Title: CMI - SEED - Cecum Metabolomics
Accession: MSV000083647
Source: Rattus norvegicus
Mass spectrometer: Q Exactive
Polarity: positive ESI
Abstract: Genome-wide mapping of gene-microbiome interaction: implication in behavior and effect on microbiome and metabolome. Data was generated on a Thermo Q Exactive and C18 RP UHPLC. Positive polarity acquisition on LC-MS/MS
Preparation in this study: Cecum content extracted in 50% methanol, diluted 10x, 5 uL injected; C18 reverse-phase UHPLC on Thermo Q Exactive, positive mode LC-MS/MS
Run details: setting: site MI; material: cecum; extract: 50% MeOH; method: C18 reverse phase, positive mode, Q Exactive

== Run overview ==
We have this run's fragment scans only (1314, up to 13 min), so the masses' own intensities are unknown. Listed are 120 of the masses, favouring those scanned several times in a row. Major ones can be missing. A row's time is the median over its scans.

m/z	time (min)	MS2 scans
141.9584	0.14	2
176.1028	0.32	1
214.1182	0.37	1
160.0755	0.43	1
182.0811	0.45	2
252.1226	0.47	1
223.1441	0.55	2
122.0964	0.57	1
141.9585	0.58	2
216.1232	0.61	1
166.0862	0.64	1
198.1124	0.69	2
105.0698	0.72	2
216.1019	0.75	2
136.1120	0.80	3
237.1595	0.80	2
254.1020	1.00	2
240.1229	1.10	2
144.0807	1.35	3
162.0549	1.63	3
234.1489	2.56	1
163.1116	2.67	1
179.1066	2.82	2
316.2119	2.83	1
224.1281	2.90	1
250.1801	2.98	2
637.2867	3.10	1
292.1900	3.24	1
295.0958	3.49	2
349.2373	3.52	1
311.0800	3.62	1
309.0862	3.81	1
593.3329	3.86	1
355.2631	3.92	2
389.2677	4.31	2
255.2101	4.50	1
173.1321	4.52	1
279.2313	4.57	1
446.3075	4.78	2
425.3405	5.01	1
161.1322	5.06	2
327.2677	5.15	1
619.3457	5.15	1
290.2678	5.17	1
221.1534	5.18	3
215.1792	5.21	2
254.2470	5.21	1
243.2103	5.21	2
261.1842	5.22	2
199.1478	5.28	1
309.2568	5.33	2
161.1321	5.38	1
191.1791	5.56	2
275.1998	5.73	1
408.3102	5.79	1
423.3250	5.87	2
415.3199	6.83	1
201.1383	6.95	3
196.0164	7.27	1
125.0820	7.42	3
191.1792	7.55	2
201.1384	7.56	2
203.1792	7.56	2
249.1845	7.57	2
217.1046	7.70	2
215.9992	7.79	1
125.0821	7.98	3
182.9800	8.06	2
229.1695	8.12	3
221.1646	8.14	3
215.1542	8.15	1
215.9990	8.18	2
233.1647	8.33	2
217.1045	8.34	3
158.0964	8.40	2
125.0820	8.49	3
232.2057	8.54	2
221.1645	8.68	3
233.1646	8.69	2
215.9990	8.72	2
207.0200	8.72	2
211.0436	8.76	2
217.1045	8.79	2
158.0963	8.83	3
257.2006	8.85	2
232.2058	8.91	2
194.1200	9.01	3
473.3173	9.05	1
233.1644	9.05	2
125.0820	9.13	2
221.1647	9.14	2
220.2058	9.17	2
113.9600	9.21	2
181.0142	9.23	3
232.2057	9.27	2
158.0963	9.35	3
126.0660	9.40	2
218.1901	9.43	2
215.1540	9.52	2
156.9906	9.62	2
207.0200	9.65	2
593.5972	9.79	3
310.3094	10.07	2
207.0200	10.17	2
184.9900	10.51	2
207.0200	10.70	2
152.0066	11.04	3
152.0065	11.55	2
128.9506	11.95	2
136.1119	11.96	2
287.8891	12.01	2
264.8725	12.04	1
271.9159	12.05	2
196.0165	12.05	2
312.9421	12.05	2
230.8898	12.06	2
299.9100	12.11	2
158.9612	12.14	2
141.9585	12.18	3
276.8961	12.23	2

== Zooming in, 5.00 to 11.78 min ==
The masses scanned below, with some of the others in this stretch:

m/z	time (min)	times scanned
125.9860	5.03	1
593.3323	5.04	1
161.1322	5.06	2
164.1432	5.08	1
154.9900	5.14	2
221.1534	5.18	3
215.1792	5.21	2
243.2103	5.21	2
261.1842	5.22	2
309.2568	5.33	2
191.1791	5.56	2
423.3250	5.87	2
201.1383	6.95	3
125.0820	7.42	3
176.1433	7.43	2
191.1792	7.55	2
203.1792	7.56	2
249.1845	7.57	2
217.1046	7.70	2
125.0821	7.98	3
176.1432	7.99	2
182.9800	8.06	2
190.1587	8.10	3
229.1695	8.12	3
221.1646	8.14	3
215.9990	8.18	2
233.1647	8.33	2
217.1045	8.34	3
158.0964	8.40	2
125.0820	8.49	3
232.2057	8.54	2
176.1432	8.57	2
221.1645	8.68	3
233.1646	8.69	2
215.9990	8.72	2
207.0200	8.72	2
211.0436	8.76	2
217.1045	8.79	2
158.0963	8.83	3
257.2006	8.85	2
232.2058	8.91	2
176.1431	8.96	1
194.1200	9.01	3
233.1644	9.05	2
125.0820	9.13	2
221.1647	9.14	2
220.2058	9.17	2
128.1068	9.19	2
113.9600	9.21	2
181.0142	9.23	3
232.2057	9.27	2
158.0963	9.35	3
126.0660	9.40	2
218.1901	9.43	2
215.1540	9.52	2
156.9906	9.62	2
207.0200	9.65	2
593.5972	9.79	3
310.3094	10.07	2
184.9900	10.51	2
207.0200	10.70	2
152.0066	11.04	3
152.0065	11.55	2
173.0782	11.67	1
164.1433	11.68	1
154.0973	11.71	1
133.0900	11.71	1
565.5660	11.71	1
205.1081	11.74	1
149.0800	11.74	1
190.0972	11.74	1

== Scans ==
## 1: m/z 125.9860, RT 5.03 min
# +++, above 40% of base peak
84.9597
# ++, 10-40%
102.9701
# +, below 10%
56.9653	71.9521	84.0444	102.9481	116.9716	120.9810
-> Reads as calcium adduct ion (CaC3H4NO2+). (p = 0.65)

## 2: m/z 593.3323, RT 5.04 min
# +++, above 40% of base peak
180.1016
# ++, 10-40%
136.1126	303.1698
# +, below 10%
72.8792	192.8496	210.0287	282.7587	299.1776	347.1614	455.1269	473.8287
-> Tentatively Urobilinogen, CCC1=C(C)C(Cc2[nH]c(Cc3[nH]c(CC4NC(=O)C(C)=C4CC)c(C)c3CCC(=O)O)c(CCC(=O)O)c2C)NC1=O (C33H44N4O6, [M+H]+). (p = 0.57). Class: Tetrapyrroles and derivatives.
Chance of each structure for C33H44N4O6 [M+H]+:
- Urobilinogen, CCC1=C(C)C(Cc2[nH]c(Cc3[nH]c(CC4NC(=O)C(C)=C4CC)c(C)c3CCC(=O)O)c(CCC(=O)O)c2C)NC1=O, p=57%
- CCC1=C(C)C(Cc2[nH]c(Cc3[nH]c(CC4NC(=O)C(CC)=C4C)c(C)c3CCC(=O)O)c(CCC(=O)O)c2C)NC1=O, p=8%
- other, p=35%
Peak assignments:
- m/z 136.1126 C9H14N+
- m/z 180.1016 C10H14NO2+
- m/z 303.1698 C17H23N2O3+

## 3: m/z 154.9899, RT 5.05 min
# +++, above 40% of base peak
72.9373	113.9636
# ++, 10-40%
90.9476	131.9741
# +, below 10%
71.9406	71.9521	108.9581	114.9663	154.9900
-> Likely inorganic or metal-containing ion. (p = 0.80)

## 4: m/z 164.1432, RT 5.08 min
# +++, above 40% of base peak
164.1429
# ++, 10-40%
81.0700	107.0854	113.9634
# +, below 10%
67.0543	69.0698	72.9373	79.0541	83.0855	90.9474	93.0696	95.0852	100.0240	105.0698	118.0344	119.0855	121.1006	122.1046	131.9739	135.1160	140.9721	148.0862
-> Composition C11H18N+; not identified further. This ion alone may not settle the call.

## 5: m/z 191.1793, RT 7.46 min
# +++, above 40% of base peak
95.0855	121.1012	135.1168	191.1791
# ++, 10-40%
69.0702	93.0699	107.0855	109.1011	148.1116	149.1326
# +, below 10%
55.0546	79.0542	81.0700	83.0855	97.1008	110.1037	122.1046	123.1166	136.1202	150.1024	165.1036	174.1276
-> Composition C14H23+; not identified further. (p = 1.00).
Peak assignments:
- m/z 55.0546 C4H7+
- m/z 69.0702 C5H9+
- m/z 81.0700 C6H9+
- m/z 83.0855 C6H11+
- m/z 93.0699 C7H9+ (C7H14 lost)
- m/z 95.0855 C7H11+ (C7H12 lost)
- m/z 97.1008 C7H13+ (C7H10 lost)
- m/z 107.0855 C8H11+ (C6H12 lost)
- m/z 109.1011 C8H13+ (C6H10 lost)
- m/z 121.1012 C9H13+ (C5H10 lost)
- m/z 123.1166 C9H15+ (C5H8 lost)
- m/z 135.1168 C10H15+ (C4H8 lost)
- m/z 149.1326 C11H17+ (C3H6 lost)
- m/z 191.1791 C14H23+ precursor

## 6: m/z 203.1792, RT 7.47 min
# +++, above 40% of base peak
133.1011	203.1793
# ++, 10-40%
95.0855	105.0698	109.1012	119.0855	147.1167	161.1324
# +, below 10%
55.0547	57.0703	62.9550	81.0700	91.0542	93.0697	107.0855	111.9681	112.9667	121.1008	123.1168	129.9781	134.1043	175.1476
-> Composition C15H23+; not identified further. (p = 1.00).
Peak assignments:
- m/z 55.0547 C4H7+
- m/z 81.0700 C6H9+
- m/z 91.0542 C7H7+
- m/z 93.0697 C7H9+
- m/z 95.0855 C7H11+
- m/z 105.0698 C8H9+ (C7H14 lost)
- m/z 107.0855 C8H11+ (C7H12 lost)
- m/z 109.1012 C8H13+ (C7H10 lost)
- m/z 119.0855 C9H11+ (C6H12 lost)
- m/z 121.1008 C9H13+ (C6H10 lost)
- m/z 123.1168 C9H15+ (C6H8 lost)
- m/z 133.1011 C10H13+ (C5H10 lost)
- m/z 147.1167 C11H15+ (C4H8 lost)
- m/z 161.1324 C12H17+ (C3H6 lost)
- m/z 175.1476 C13H19+ (C2H4 lost)
- m/z 203.1793 C15H23+ precursor

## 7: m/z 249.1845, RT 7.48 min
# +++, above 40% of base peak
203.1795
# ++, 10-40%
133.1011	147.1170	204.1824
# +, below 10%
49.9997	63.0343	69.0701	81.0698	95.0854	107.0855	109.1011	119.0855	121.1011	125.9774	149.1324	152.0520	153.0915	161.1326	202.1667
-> Likely formula C16H24O2 ([M+H]+, ion C16H25O2+). (p = 0.93).
Chance of each structure for C16H24O2 [M+H]+:
- CC1(C)CCCC2(C)C3CCOC(=O)C3=CCC12, p=6%
- CC1=CCC2C(C)(C)CCCC23C(=O)OCCC13, p=4%
- CC(C)C1CCC2(C)C(C)CC=C3C(=O)OC1C32, p=3%
- other, p=87%
Peak assignments:
- m/z 95.0854 C7H11+
- m/z 107.0855 C8H11+
- m/z 109.1011 C8H13+
- m/z 119.0855 C9H11+
- m/z 121.1011 C9H13+
- m/z 133.1011 C10H13+
- m/z 147.1170 C11H15+
- m/z 161.1326 C12H17+ (C4H8O2 lost)
- m/z 203.1795 C15H23+ (CH2O2 lost)

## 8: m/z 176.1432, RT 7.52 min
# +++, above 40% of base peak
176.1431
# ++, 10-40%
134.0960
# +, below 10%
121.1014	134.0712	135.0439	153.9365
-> Composition C12H18N+; not identified further. (p = 0.99).
Peak assignments:
- m/z 121.1014 C9H13+ (C3H5N lost)
- m/z 134.0960 C9H12N+ (C3H6 lost)
- m/z 176.1431 C12H18N+ precursor

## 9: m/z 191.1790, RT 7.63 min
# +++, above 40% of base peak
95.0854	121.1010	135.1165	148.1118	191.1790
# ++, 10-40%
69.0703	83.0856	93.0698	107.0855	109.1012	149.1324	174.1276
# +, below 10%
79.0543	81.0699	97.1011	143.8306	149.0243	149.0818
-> Composition C14H23+; not identified further. (p = 1.00).
Peak assignments:
- m/z 69.0703 C5H9+
- m/z 79.0543 C6H7+
- m/z 81.0699 C6H9+
- m/z 83.0856 C6H11+
- m/z 93.0698 C7H9+ (C7H14 lost)
- m/z 95.0854 C7H11+ (C7H12 lost)
- m/z 97.1011 C7H13+ (C7H10 lost)
- m/z 107.0855 C8H11+ (C6H12 lost)
- m/z 109.1012 C8H13+ (C6H10 lost)
- m/z 121.1010 C9H13+ (C5H10 lost)
- m/z 135.1165 C10H15+ (C4H8 lost)
- m/z 149.1324 C11H17+ (C3H6 lost)
- m/z 191.1790 C14H23+ precursor

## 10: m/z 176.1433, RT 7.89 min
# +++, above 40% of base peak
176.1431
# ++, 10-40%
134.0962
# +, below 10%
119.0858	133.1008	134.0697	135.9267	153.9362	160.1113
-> Composition C12H18N+; not identified further. (p = 1.00).
Peak assignments:
- m/z 119.0858 C9H11+ (C3H7N lost)
- m/z 133.1008 C10H13+ (C2H5N lost)
- m/z 134.0962 C9H12N+ (C3H6 lost)
- m/z 160.1113 C11H14N+ (CH4 lost)
- m/z 176.1431 C12H18N+ precursor

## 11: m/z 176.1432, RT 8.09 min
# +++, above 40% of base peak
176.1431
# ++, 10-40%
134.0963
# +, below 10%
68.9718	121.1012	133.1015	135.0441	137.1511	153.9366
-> Composition C12H18N+; not identified further. (p = 1.00).
Peak assignments:
- m/z 121.1012 C9H13+ (C3H5N lost)
- m/z 133.1015 C10H13+ (C2H5N lost)
- m/z 134.0963 C9H12N+ (C3H6 lost)
- m/z 176.1431 C12H18N+ precursor

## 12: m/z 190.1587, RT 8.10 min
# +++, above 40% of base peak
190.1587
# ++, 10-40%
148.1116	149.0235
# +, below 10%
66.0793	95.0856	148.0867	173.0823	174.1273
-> Composition C13H20N+; not identified further. (p = 1.00).
Chance of each structure for C13H19N [M+H]+:
- 3,3-dimethyl-6-propan-2-yl-1,2-dihydroindole, CC(C)c1ccc2c(c1)NCC2(C)C, p=4%
- 2-methyl-8-propan-2-yl-1,2,3,4-tetrahydroquinoline, CC1CCc2cccc(C(C)C)c2N1, p=4%
- 3,3-dimethyl-7-propan-2-yl-1,2-dihydroindole, CC(C)c1cccc2c1NCC2(C)C, p=4%
- other, p=88%
Peak assignments:
- m/z 95.0856 C7H11+ (C6H9N lost)
- m/z 148.1116 C10H14N+ (C3H6 lost)
- m/z 174.1273 C12H16N+ (CH4 lost)
- m/z 190.1587 C13H20N+ precursor

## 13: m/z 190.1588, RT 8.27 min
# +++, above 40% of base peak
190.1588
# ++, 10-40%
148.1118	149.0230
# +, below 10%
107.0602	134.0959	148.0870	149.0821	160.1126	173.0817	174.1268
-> Composition C13H20N+; not identified further. (p = 1.00).
Chance of each structure for C13H19N [M+H]+:
- 3,3-dimethyl-6-propan-2-yl-1,2-dihydroindole, CC(C)c1ccc2c(c1)NCC2(C)C, p=4%
- 2-methyl-8-propan-2-yl-1,2,3,4-tetrahydroquinoline, CC1CCc2cccc(C(C)C)c2N1, p=4%
- 3,3-dimethyl-7-propan-2-yl-1,2-dihydroindole, CC(C)c1cccc2c1NCC2(C)C, p=4%
- other, p=88%
Peak assignments:
- m/z 134.0959 C9H12N+ (C4H8 lost)
- m/z 148.1118 C10H14N+ (C3H6 lost)
- m/z 160.1126 C11H14N+ (C2H6 lost)
- m/z 174.1268 C12H16N+ (CH4 lost)
- m/z 190.1588 C13H20N+ precursor

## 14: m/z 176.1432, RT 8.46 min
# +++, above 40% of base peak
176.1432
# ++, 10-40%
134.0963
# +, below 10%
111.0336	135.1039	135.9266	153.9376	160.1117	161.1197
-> Composition C12H18N+; not identified further. (p = 1.00).
Peak assignments:
- m/z 134.0963 C9H12N+ (C3H6 lost)
- m/z 160.1117 C11H14N+ (CH4 lost)
- m/z 176.1432 C12H18N+ precursor

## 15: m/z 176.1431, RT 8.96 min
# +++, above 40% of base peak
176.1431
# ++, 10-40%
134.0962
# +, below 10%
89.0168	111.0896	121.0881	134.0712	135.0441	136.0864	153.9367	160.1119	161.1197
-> Composition C12H18N+; not identified further. (p = 1.00).
Peak assignments:
- m/z 134.0962 C9H12N+ (C3H6 lost)
- m/z 160.1119 C11H14N+ (CH4 lost)
- m/z 176.1431 C12H18N+ precursor

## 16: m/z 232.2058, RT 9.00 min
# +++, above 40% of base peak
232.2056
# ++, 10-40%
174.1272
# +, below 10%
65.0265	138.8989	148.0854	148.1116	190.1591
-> Likely formula C16H25N ([M+H]+, ion C16H26N+). (p = 0.87).
Peak assignments:
- m/z 65.0265 C4H3N+•
- m/z 148.1116 C10H14N+ (C6H12 lost)
- m/z 174.1272 C12H16N+ (C4H10 lost)
- m/z 190.1591 C13H20N+ (C3H6 lost)
- m/z 232.2056 C16H26N+ precursor

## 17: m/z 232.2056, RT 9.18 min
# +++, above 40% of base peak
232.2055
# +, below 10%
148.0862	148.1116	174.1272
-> Composition C16H26N+; not identified further. (p = 1.00).
Peak assignments:
- m/z 148.1116 C10H14N+ (C6H12 lost)
- m/z 174.1272 C12H16N+ (C4H10 lost)
- m/z 232.2055 C16H26N+ precursor

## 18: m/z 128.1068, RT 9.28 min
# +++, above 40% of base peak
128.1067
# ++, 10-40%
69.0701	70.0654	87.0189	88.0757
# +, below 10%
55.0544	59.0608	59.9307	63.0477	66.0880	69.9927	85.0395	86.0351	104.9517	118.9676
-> Composition C7H14NO+; not identified further. (p = 0.99).
Chance of each structure for C7H13NO [M+H]+:
- 1-acetylpiperidine, CC(=O)N1CCCCC1, p=13%
- other, p=87%
Peak assignments:
- m/z 55.0544 C4H7+ (C3H7NO lost)
- m/z 69.0701 C5H9+ (C2H5NO lost)
- m/z 70.0654 C4H8N+ (C3H6O lost)
- m/z 88.0757 C4H10NO+ (C3H4 lost)
- m/z 128.1067 C7H14NO+ precursor

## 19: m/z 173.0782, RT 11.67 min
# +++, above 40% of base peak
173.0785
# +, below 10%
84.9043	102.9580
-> Likely inorganic or metal-containing ion. A better scan would help confirm this. (p = 0.76)

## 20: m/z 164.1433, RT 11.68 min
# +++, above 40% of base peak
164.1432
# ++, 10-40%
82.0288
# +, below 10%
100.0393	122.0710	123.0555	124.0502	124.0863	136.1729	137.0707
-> Best ion formula, uncertain: C11H18N+. A better scan would help confirm this.

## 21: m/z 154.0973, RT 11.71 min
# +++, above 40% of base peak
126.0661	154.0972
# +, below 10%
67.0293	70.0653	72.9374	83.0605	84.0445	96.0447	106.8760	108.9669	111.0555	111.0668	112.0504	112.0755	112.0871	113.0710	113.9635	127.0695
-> Likely formula C7H11N3O ([M+H]+, ion C7H12N3O+). (p = 0.80).
Chance of each structure for C7H11N3O [M+H]+:
- 4-ethoxy-6-methylpyrimidin-2-amine, CCOc1cc(C)nc(N)n1, p=12%
- other, p=88%
Peak assignments:
- m/z 112.0504 C4H6N3O+ (C3H6 lost)
- m/z 113.0710 C5H9N2O+ (C2H3N lost)
- m/z 126.0661 C5H8N3O+ (C2H4 lost)
- m/z 154.0972 C7H12N3O+ precursor

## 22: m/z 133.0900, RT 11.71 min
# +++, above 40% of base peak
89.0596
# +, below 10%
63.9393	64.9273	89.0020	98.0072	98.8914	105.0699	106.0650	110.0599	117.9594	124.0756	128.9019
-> Small ions: 106.0650 C7H8N+, 105.0699 C8H9+. No confident formula. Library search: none.

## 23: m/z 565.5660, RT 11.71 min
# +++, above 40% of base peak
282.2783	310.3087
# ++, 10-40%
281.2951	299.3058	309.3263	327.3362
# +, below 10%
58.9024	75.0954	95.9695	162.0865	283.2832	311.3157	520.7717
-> [M+H]+ of C36H72N2O2; probably N-[2-(hexadecanoylamino)ethyl]octadecanamide, CCCCCCCCCCCCCCCCCC(=O)NCCNC(=O)CCCCCCCCCCCCCCC or a near isomer. (p = 0.73). Class: Fatty Acyls.
Peak assignments:
- m/z 281.2951 C18H37N2+
- m/z 282.2783 C18H36NO+
- m/z 299.3058 C18H39N2O+
- m/z 309.3263 C20H41N2+
- m/z 327.3362 C20H43N2O+

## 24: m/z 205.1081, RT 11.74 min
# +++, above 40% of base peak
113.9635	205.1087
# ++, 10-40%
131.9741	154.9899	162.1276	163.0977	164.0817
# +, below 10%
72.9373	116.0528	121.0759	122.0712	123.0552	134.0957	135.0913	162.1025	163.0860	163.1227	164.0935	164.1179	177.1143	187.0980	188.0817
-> Composition C10H13N4O+; not identified further. This ion alone may not settle the call. Much of the strong signal is not assigned to this ion.

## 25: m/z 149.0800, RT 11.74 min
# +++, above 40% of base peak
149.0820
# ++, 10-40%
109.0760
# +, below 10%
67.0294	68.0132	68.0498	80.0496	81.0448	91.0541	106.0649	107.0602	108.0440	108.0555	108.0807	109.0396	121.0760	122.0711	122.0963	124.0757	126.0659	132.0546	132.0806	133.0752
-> Small ions: 122.0711 C6H8N3+, 106.0649 C7H8N+, 81.0448 C4H5N2+, 80.0496 C5H6N+, 68.0498 C4H6N+, 67.0294 C3H3N2+. No confident formula. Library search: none.

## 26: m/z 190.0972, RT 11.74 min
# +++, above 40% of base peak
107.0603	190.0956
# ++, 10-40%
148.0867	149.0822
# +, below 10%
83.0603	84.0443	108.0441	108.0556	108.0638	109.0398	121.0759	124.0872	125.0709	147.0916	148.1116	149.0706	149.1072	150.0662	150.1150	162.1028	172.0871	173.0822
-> Neutral losses: H2O to 172.0871, C2H2O to 148.0867. Small ions: 172.0871 C10H10N3+, 162.1028 C9H12N3+, 149.0822 C7H9N4+, 148.0867 C8H10N3+, 147.0916 C9H11N2+, 121.0759 C7H9N2+, 108.0556 C5H6N3+, 108.0441 C6H6NO+, 107.0603 C6H7N2+, 83.0603 C4H7N2+. No confident formula. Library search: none.

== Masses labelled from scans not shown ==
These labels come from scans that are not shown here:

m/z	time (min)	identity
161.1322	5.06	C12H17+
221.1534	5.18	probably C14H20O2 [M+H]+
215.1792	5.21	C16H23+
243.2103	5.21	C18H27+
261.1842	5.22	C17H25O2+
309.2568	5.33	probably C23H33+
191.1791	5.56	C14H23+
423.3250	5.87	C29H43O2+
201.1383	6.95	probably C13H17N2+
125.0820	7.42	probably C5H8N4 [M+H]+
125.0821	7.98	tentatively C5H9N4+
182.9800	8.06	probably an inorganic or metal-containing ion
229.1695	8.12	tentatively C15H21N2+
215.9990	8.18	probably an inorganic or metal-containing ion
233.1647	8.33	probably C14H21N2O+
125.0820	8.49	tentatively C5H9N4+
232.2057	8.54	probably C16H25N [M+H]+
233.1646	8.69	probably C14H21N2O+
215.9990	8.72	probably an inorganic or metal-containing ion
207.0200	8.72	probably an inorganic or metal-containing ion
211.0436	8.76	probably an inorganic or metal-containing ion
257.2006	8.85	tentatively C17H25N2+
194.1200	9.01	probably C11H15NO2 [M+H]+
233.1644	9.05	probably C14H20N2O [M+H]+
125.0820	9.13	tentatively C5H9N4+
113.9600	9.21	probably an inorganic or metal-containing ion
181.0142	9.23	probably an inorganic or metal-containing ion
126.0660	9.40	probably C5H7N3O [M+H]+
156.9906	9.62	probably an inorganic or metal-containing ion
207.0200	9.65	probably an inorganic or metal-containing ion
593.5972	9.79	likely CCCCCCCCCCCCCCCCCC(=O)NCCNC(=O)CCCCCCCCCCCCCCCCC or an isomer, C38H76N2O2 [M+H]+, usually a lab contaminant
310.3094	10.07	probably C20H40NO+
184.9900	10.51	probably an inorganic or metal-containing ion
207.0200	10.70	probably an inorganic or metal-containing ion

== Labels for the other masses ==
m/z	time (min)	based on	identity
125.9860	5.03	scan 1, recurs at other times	probably a calcium adduct ion (perhaps background, or a peak's tail)
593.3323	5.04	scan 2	tentatively Urobilinogen, C33H44N4O6 [M+H]+
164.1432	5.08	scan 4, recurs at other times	probably C11H18N+ (perhaps background, or a peak's tail)
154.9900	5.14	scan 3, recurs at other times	probably an inorganic or metal-containing ion (perhaps background, or a peak's tail)
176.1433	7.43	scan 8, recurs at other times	C12H18N+ (perhaps background, or a peak's tail)
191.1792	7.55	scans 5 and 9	C14H23+
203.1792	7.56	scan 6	C15H23+
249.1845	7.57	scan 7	probably C16H24O2 [M+H]+
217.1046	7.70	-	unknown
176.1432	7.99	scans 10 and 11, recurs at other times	C12H18N+ (perhaps background, or a peak's tail)
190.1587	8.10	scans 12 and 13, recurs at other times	C13H20N+ (perhaps background, or a peak's tail)
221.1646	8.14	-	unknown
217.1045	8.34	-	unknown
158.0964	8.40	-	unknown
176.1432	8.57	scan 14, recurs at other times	C12H18N+ (perhaps background, or a peak's tail)
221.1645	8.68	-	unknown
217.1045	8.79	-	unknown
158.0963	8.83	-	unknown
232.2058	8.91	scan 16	probably C16H25N [M+H]+
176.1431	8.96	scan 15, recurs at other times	C12H18N+ (perhaps background, or a peak's tail)
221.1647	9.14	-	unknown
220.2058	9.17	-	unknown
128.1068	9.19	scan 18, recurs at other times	C7H14NO+ (perhaps background, or a peak's tail)
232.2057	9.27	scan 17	C16H26N+
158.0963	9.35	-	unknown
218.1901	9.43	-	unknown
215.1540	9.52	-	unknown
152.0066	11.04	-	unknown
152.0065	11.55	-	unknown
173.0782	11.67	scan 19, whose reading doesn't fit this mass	unknown
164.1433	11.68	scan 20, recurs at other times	tentatively C11H18N+ (perhaps background, or a peak's tail)
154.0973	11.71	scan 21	probably C7H11N3O [M+H]+
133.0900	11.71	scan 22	unknown
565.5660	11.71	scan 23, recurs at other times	likely N-[2-(hexadecanoylamino)ethyl]octadecanamide or an isomer, C36H72N2O2 [M+H]+, usually a lab contaminant (perhaps background, or a peak's tail)
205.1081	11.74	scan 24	probably C10H13N4O+ (the spectrum may be mixed)
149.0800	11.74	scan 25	unknown
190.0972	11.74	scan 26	unknown